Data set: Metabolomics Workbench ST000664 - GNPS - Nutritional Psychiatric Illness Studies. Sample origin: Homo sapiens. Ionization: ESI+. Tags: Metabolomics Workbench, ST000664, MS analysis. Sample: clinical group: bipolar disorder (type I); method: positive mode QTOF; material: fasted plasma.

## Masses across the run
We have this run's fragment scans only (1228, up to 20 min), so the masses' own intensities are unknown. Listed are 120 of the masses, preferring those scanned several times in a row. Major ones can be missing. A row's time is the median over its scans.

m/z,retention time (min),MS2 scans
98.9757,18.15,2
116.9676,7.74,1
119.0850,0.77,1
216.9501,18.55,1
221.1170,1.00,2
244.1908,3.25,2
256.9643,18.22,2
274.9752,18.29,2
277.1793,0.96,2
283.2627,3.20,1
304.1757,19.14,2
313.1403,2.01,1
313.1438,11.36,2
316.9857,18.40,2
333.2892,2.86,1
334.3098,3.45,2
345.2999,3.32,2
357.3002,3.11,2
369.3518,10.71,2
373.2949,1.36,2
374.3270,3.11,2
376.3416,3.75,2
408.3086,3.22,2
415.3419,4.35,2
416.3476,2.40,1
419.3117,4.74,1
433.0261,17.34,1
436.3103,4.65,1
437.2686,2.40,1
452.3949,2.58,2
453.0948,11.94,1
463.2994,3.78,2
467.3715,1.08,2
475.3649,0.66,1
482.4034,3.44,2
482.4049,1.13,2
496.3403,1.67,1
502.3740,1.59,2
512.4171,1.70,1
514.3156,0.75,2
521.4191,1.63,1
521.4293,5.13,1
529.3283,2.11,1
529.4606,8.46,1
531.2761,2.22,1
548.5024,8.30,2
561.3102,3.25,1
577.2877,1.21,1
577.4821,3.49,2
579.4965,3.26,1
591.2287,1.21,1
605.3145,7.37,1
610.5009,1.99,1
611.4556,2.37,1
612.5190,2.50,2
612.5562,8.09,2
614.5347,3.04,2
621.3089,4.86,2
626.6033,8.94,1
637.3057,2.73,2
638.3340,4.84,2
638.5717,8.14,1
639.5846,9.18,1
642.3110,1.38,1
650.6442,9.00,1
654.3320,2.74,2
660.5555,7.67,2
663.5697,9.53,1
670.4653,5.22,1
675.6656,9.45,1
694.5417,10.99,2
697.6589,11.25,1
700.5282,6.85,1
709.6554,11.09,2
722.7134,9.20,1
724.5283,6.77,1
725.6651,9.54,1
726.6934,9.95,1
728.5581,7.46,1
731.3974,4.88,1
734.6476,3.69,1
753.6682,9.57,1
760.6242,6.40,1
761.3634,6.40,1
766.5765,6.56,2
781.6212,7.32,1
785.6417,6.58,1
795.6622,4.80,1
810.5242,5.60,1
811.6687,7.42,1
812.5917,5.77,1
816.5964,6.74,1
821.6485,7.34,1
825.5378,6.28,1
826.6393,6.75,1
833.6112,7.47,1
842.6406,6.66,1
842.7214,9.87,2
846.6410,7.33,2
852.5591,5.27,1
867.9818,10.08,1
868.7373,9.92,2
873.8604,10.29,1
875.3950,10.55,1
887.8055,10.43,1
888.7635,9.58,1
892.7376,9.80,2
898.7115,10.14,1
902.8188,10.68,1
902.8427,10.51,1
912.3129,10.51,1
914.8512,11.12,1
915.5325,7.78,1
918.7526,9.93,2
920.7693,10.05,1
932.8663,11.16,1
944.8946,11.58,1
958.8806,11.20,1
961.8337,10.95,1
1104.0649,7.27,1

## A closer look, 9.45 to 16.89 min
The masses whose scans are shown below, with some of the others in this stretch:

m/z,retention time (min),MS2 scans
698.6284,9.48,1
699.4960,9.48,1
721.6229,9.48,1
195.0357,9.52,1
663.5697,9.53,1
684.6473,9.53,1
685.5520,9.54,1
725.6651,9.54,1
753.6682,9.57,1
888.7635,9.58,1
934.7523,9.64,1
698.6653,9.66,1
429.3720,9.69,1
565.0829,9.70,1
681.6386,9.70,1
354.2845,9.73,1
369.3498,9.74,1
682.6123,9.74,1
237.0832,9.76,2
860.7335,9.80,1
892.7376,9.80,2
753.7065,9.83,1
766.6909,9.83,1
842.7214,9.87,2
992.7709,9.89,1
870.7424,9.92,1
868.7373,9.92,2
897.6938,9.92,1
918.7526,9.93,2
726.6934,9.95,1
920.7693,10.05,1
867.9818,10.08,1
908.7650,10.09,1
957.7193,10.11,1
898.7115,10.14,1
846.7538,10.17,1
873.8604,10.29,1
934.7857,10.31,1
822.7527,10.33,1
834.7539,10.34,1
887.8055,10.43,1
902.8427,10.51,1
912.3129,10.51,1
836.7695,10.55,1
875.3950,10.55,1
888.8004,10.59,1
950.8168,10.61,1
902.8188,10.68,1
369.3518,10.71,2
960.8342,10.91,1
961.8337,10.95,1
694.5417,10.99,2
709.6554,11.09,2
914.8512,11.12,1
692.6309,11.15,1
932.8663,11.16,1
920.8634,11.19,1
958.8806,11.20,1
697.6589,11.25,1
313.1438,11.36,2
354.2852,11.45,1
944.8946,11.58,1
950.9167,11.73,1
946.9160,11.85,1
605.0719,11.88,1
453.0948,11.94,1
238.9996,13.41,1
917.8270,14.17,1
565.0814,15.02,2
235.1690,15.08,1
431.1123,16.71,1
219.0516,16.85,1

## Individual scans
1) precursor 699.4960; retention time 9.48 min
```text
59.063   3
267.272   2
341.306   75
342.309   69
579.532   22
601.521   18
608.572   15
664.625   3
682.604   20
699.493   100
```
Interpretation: Likely the lipid PA 36:3 (C39H71O8P, [M+H]+).
Fragment ions:
  m/z 341.306 C21H41O3+
  m/z 579.532 C37H71O4+
  m/z 601.521 C39H69O4+ (H3PO4 lost)
  m/z 699.493 C39H72O8P+ (precursor)

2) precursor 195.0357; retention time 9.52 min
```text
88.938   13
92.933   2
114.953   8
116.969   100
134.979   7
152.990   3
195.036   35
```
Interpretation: Likely inorganic or metal-containing ion.

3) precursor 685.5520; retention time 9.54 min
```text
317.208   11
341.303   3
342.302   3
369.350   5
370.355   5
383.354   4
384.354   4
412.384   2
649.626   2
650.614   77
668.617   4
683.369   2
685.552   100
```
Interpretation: The ion is C45H74NaO3+. This ion alone may not settle the call.

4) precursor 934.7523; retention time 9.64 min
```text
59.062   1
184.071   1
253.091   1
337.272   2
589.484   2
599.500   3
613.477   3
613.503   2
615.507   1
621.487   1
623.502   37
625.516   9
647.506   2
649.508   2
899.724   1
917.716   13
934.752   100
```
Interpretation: Likely formula C59H96O7 ([M+NH4]+, ion C59H100NO7+). Likely class: Glycerolipids.
Fragment ions:
  m/z 589.484 C37H65O5+
  m/z 613.503 C36H69O7+
  m/z 623.502 C41H67O4+
  m/z 647.506 C43H67O4+
  m/z 934.752 C59H100NO7+ (precursor)

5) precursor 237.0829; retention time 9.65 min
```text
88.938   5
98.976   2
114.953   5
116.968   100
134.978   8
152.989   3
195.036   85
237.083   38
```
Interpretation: Likely inorganic or metal-containing ion.

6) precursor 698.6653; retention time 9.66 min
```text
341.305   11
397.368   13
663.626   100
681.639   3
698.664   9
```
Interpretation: Tentative composition C43H88NO5+.
Fragment ions:
  m/z 341.305 C21H41O3+
  m/z 397.368 C25H49O3+
  m/z 663.626 C43H83O4+ (H2O + NH3 lost)
  m/z 698.664 C43H88NO5+ (precursor)

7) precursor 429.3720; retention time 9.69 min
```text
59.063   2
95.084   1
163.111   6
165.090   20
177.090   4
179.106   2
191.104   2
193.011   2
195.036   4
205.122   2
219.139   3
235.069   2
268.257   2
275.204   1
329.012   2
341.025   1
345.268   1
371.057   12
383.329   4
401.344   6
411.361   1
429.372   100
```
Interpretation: Likely formula C29H48O2 ([M+H]+, ion C29H49O2+).
Fragment ions:
  m/z 163.111 C11H15O+
  m/z 165.090 C10H13O2+
  m/z 177.090 C11H13O2+
  m/z 179.106 C11H15O2+
  m/z 205.122 C13H17O2+
  m/z 219.139 C14H19O2+
  m/z 383.329 C27H43O+ (C2H6O lost)
  m/z 401.344 C27H45O2+ (C2H4 lost)
  m/z 411.361 C29H47O+ (H2O lost)
  m/z 429.372 C29H49O2+ (precursor)
Ranked candidates for C29H48O2 [M+H]+:
  25% Cc1c(C)c2c(c(C)c1O)CCC(C)(C=CCC(C)CCCC(C)CCCC(C)C)O2
  3% C=C(C)C(CCC(C)CCCC(C)C)CCC1(C)CCc2c(C)c(O)c(C)c(C)c2O1
  72% not listed

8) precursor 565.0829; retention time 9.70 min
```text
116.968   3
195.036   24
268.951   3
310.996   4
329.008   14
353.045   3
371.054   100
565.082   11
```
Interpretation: Ranked ion formulas (unconfirmed): C27H22N2O8PS+ 0.10. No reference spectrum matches.

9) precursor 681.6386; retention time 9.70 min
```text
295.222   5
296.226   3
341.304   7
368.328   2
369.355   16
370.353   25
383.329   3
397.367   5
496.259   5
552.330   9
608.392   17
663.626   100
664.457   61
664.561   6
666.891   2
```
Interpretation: Tentative composition C43H85O5+.

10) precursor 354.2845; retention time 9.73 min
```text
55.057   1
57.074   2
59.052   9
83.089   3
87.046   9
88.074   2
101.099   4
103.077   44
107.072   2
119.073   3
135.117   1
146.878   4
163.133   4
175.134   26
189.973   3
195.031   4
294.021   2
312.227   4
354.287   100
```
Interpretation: Tentative composition C17H40NO6+. This scan alone may not settle the call.

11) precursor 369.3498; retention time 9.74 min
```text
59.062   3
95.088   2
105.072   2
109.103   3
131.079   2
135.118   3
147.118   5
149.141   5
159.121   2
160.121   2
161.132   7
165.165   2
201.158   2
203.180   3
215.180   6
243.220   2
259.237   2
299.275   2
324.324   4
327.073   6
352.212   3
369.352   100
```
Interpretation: The ion is C27H45+. This scan alone may not settle the call.

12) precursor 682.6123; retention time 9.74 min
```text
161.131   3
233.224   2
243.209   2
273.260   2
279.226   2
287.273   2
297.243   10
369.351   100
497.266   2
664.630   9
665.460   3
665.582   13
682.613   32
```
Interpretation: Tentative composition C45H80NO3+. This ion alone may not settle the call.
Fragment ions:
  m/z 297.243 C18H33O3+
  m/z 369.351 C27H45+
  m/z 682.613 C45H80NO3+ (precursor)

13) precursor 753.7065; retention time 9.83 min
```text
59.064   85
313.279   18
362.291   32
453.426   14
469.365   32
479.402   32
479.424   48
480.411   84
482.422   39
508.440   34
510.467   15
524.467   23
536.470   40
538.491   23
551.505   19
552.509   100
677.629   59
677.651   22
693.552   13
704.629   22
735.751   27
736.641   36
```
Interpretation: The ion is C46H93N2O5+. This ion alone may not settle the call.

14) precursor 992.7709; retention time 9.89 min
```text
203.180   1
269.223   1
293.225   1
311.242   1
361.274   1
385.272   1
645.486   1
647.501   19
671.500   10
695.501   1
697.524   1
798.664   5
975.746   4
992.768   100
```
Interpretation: The ion is C65H102NO6+. Likely class: Glycerolipids.
Fragment ions:
  m/z 203.180 C15H23+
  m/z 361.274 C23H37O3+
  m/z 645.486 C43H65O4+
  m/z 647.501 C43H67O4+
  m/z 695.501 C47H67O4+
  m/z 798.664 C50H88NO6+
  m/z 975.746 C65H99O6+ (NH3 lost)
  m/z 992.768 C65H102NO6+ (precursor)

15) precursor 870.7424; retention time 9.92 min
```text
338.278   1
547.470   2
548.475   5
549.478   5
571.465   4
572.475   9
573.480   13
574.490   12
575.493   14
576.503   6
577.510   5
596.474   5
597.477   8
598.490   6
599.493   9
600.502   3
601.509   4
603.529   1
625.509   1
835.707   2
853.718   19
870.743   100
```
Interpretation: Tentative composition C55H98NO6+. Likely class: Glycerolipids. What was isolated is the M+2 isotope of that ion.

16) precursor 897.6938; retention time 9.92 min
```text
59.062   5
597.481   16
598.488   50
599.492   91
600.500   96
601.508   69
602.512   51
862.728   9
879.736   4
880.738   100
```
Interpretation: The ion is C57H94NaO6+. This ion alone may not settle the call.

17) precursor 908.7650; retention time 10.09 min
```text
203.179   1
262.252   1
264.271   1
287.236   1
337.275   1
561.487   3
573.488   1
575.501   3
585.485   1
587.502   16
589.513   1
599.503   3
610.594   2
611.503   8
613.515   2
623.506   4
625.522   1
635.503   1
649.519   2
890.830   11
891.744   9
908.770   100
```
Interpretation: Level 3: TG 55:7 | C58H98O6 | [M+NH4]+. Sum composition; the individual chains are not resolved.
Fragment ions:
  m/z 203.179 C15H23+
  m/z 262.252 C18H32N+
  m/z 264.271 C18H34N+
  m/z 337.275 C21H37O3+
  m/z 561.487 C36H65O4+
  m/z 573.488 C37H65O4+
  m/z 575.501 C37H67O4+
  m/z 585.485 C38H65O4+
  m/z 587.502 C38H67O4+
  m/z 599.503 C39H67O4+
  m/z 610.594 C42H76NO+
  m/z 611.503 C40H67O4+
  m/z 623.506 C41H67O4+
  m/z 625.522 C41H69O4+
  m/z 635.503 C42H67O4+
  m/z 649.519 C43H69O4+
  m/z 891.744 C58H99O6+ (NH3 lost)
  m/z 908.770 C58H102NO6+ (precursor)

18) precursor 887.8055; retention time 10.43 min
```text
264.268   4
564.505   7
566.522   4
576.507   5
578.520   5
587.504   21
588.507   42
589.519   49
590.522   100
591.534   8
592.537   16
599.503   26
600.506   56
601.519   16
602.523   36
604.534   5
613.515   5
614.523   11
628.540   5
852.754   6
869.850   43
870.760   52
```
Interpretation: Tentative composition C57H107O6+. This ion alone may not settle the call.

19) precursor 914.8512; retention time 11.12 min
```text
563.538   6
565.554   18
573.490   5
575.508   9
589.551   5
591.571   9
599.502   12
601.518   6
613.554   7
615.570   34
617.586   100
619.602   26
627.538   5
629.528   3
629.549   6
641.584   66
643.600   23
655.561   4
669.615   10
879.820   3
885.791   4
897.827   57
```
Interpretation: Likely formula C59H108O5 ([M+NH4]+, ion C59H112NO5+). Likely class: Glycerolipids.
Fragment ions:
  m/z 563.538 C37H71O3+
  m/z 565.554 C37H73O3+
  m/z 573.490 C37H65O4+
  m/z 591.571 C39H75O3+
  m/z 601.518 C39H69O4+
  m/z 613.554 C41H73O3+
  m/z 615.570 C41H75O3+
  m/z 617.586 C41H77O3+
  m/z 619.602 C41H79O3+
  m/z 629.549 C41H73O4+
  m/z 643.600 C43H79O3+
  m/z 669.615 C45H81O3+
  m/z 897.827 C59H109O5+ (NH3 lost)

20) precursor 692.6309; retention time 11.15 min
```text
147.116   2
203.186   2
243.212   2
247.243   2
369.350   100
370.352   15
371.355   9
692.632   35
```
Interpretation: Fragments are those of a cholesteryl ester. Mass fits CE 20:3, C47H78O2, as [M+NH4]+.
Fragment ions:
  m/z 369.350 C27H45+
  m/z 692.632 C47H82NO2+ (precursor)

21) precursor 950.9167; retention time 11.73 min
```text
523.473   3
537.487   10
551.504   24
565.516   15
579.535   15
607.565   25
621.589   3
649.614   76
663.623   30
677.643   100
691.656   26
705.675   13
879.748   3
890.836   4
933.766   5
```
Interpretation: Tentative composition C60H120NO6+.
Fragment ions:
  m/z 537.487 C34H65O4+
  m/z 551.504 C35H67O4+
  m/z 579.535 C37H71O4+
  m/z 607.565 C39H75O4+
  m/z 649.614 C42H81O4+
  m/z 677.643 C44H85O4+
  m/z 705.675 C46H89O4+

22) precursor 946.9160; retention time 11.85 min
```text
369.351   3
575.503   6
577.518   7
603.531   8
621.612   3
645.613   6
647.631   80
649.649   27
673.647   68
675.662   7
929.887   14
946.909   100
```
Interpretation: Best formula C61H116O5 as [M+NH4]+; not identified further.
Fragment ions:
  m/z 577.518 C37H69O4+
  m/z 647.631 C43H83O3+
  m/z 649.649 C43H85O3+
  m/z 673.647 C45H85O3+
  m/z 675.662 C45H87O3+
  m/z 929.887 C61H117O5+ (NH3 lost)
  m/z 946.909 C61H120NO5+ (precursor)

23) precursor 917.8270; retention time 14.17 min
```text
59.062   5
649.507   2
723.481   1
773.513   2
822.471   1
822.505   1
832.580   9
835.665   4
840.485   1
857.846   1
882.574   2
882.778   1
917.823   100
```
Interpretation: Tentative composition C57H109N2O6+. This ion alone may not settle the call.

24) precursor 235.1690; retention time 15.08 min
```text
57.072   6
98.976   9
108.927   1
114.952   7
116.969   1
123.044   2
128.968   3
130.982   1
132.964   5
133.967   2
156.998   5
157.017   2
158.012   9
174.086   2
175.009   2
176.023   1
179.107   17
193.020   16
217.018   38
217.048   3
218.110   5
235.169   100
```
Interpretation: Likely formula C15H22O2 ([M+H]+, ion C15H23O2+).

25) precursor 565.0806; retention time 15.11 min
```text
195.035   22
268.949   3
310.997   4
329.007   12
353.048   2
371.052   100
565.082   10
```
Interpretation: Ranked ion formulas (unconfirmed): C27H22N2O8PS+ 0.10. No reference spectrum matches.

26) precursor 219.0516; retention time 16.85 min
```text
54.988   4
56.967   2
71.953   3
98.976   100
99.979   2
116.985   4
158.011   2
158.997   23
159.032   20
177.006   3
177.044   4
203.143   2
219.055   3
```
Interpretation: Likely metal adduct ion.

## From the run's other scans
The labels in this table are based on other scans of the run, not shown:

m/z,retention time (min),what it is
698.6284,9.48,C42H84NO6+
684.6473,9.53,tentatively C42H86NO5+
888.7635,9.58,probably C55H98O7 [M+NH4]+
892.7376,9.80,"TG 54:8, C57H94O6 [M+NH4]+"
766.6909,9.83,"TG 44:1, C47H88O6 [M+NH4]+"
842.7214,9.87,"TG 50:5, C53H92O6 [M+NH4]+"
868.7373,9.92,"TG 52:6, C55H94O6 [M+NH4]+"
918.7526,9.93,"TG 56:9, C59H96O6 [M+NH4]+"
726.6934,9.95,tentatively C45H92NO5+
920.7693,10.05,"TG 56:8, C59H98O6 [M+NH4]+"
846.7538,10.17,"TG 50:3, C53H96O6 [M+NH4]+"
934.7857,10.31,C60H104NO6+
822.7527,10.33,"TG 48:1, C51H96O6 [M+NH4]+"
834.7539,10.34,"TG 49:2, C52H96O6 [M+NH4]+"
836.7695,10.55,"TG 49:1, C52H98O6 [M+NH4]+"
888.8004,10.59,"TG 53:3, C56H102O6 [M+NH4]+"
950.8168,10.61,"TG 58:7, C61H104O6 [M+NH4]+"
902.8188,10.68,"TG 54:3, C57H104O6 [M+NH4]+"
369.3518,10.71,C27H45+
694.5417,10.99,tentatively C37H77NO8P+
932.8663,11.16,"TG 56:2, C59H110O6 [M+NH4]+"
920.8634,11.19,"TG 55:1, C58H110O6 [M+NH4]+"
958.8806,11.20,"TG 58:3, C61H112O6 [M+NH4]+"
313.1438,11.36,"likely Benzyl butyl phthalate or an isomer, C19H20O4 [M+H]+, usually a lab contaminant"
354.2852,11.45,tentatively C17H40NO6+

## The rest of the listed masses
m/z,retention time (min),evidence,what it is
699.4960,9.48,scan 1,"likely PA 36:3, C39H71O8P [M+H]+"
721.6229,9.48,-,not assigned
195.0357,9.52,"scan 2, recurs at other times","probably an inorganic or metal-containing ion (perhaps background, or a peak's tail)"
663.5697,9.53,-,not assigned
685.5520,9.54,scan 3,probably C45H74NaO3+
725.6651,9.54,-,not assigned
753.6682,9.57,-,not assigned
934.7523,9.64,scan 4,probably C59H96O7 [M+NH4]+
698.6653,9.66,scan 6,tentatively C43H88NO5+
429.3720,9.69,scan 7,probably C29H48O2 [M+H]+
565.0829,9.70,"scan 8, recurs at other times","not assigned (perhaps background, or a peak's tail)"
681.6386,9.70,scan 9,tentatively C43H85O5+
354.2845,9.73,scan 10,tentatively C17H40NO6+
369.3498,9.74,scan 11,probably C27H45+
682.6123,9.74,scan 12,tentatively C45H80NO3+
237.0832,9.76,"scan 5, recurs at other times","probably an inorganic or metal-containing ion (perhaps background, or a peak's tail)"
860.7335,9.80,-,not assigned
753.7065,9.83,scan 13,probably C46H93N2O5+
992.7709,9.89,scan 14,C65H102NO6+
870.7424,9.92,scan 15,perhaps an isotope peak of C55H98NO6+
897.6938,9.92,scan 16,probably C57H94NaO6+
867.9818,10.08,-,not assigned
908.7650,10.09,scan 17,"TG 55:7, C58H98O6 [M+NH4]+"
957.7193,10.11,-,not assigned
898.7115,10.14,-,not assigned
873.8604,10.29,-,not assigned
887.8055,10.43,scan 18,tentatively C57H107O6+
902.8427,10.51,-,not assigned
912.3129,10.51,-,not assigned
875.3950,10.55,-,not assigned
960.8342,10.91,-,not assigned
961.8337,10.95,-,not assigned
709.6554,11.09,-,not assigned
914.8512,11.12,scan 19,probably C59H108O5 [M+NH4]+
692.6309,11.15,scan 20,"CE 20:3, C47H78O2 [M+NH4]+"
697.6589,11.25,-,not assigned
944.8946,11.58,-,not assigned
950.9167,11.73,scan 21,tentatively C60H120NO6+
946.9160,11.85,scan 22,probably C61H116O5 [M+NH4]+
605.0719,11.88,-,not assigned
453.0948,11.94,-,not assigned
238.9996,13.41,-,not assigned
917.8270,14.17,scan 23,tentatively C57H109N2O6+
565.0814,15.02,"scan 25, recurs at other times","not assigned (perhaps background, or a peak's tail)"
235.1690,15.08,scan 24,probably C15H22O2 [M+H]+
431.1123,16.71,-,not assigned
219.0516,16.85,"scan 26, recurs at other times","probably a metal adduct ion (perhaps background, or a peak's tail)"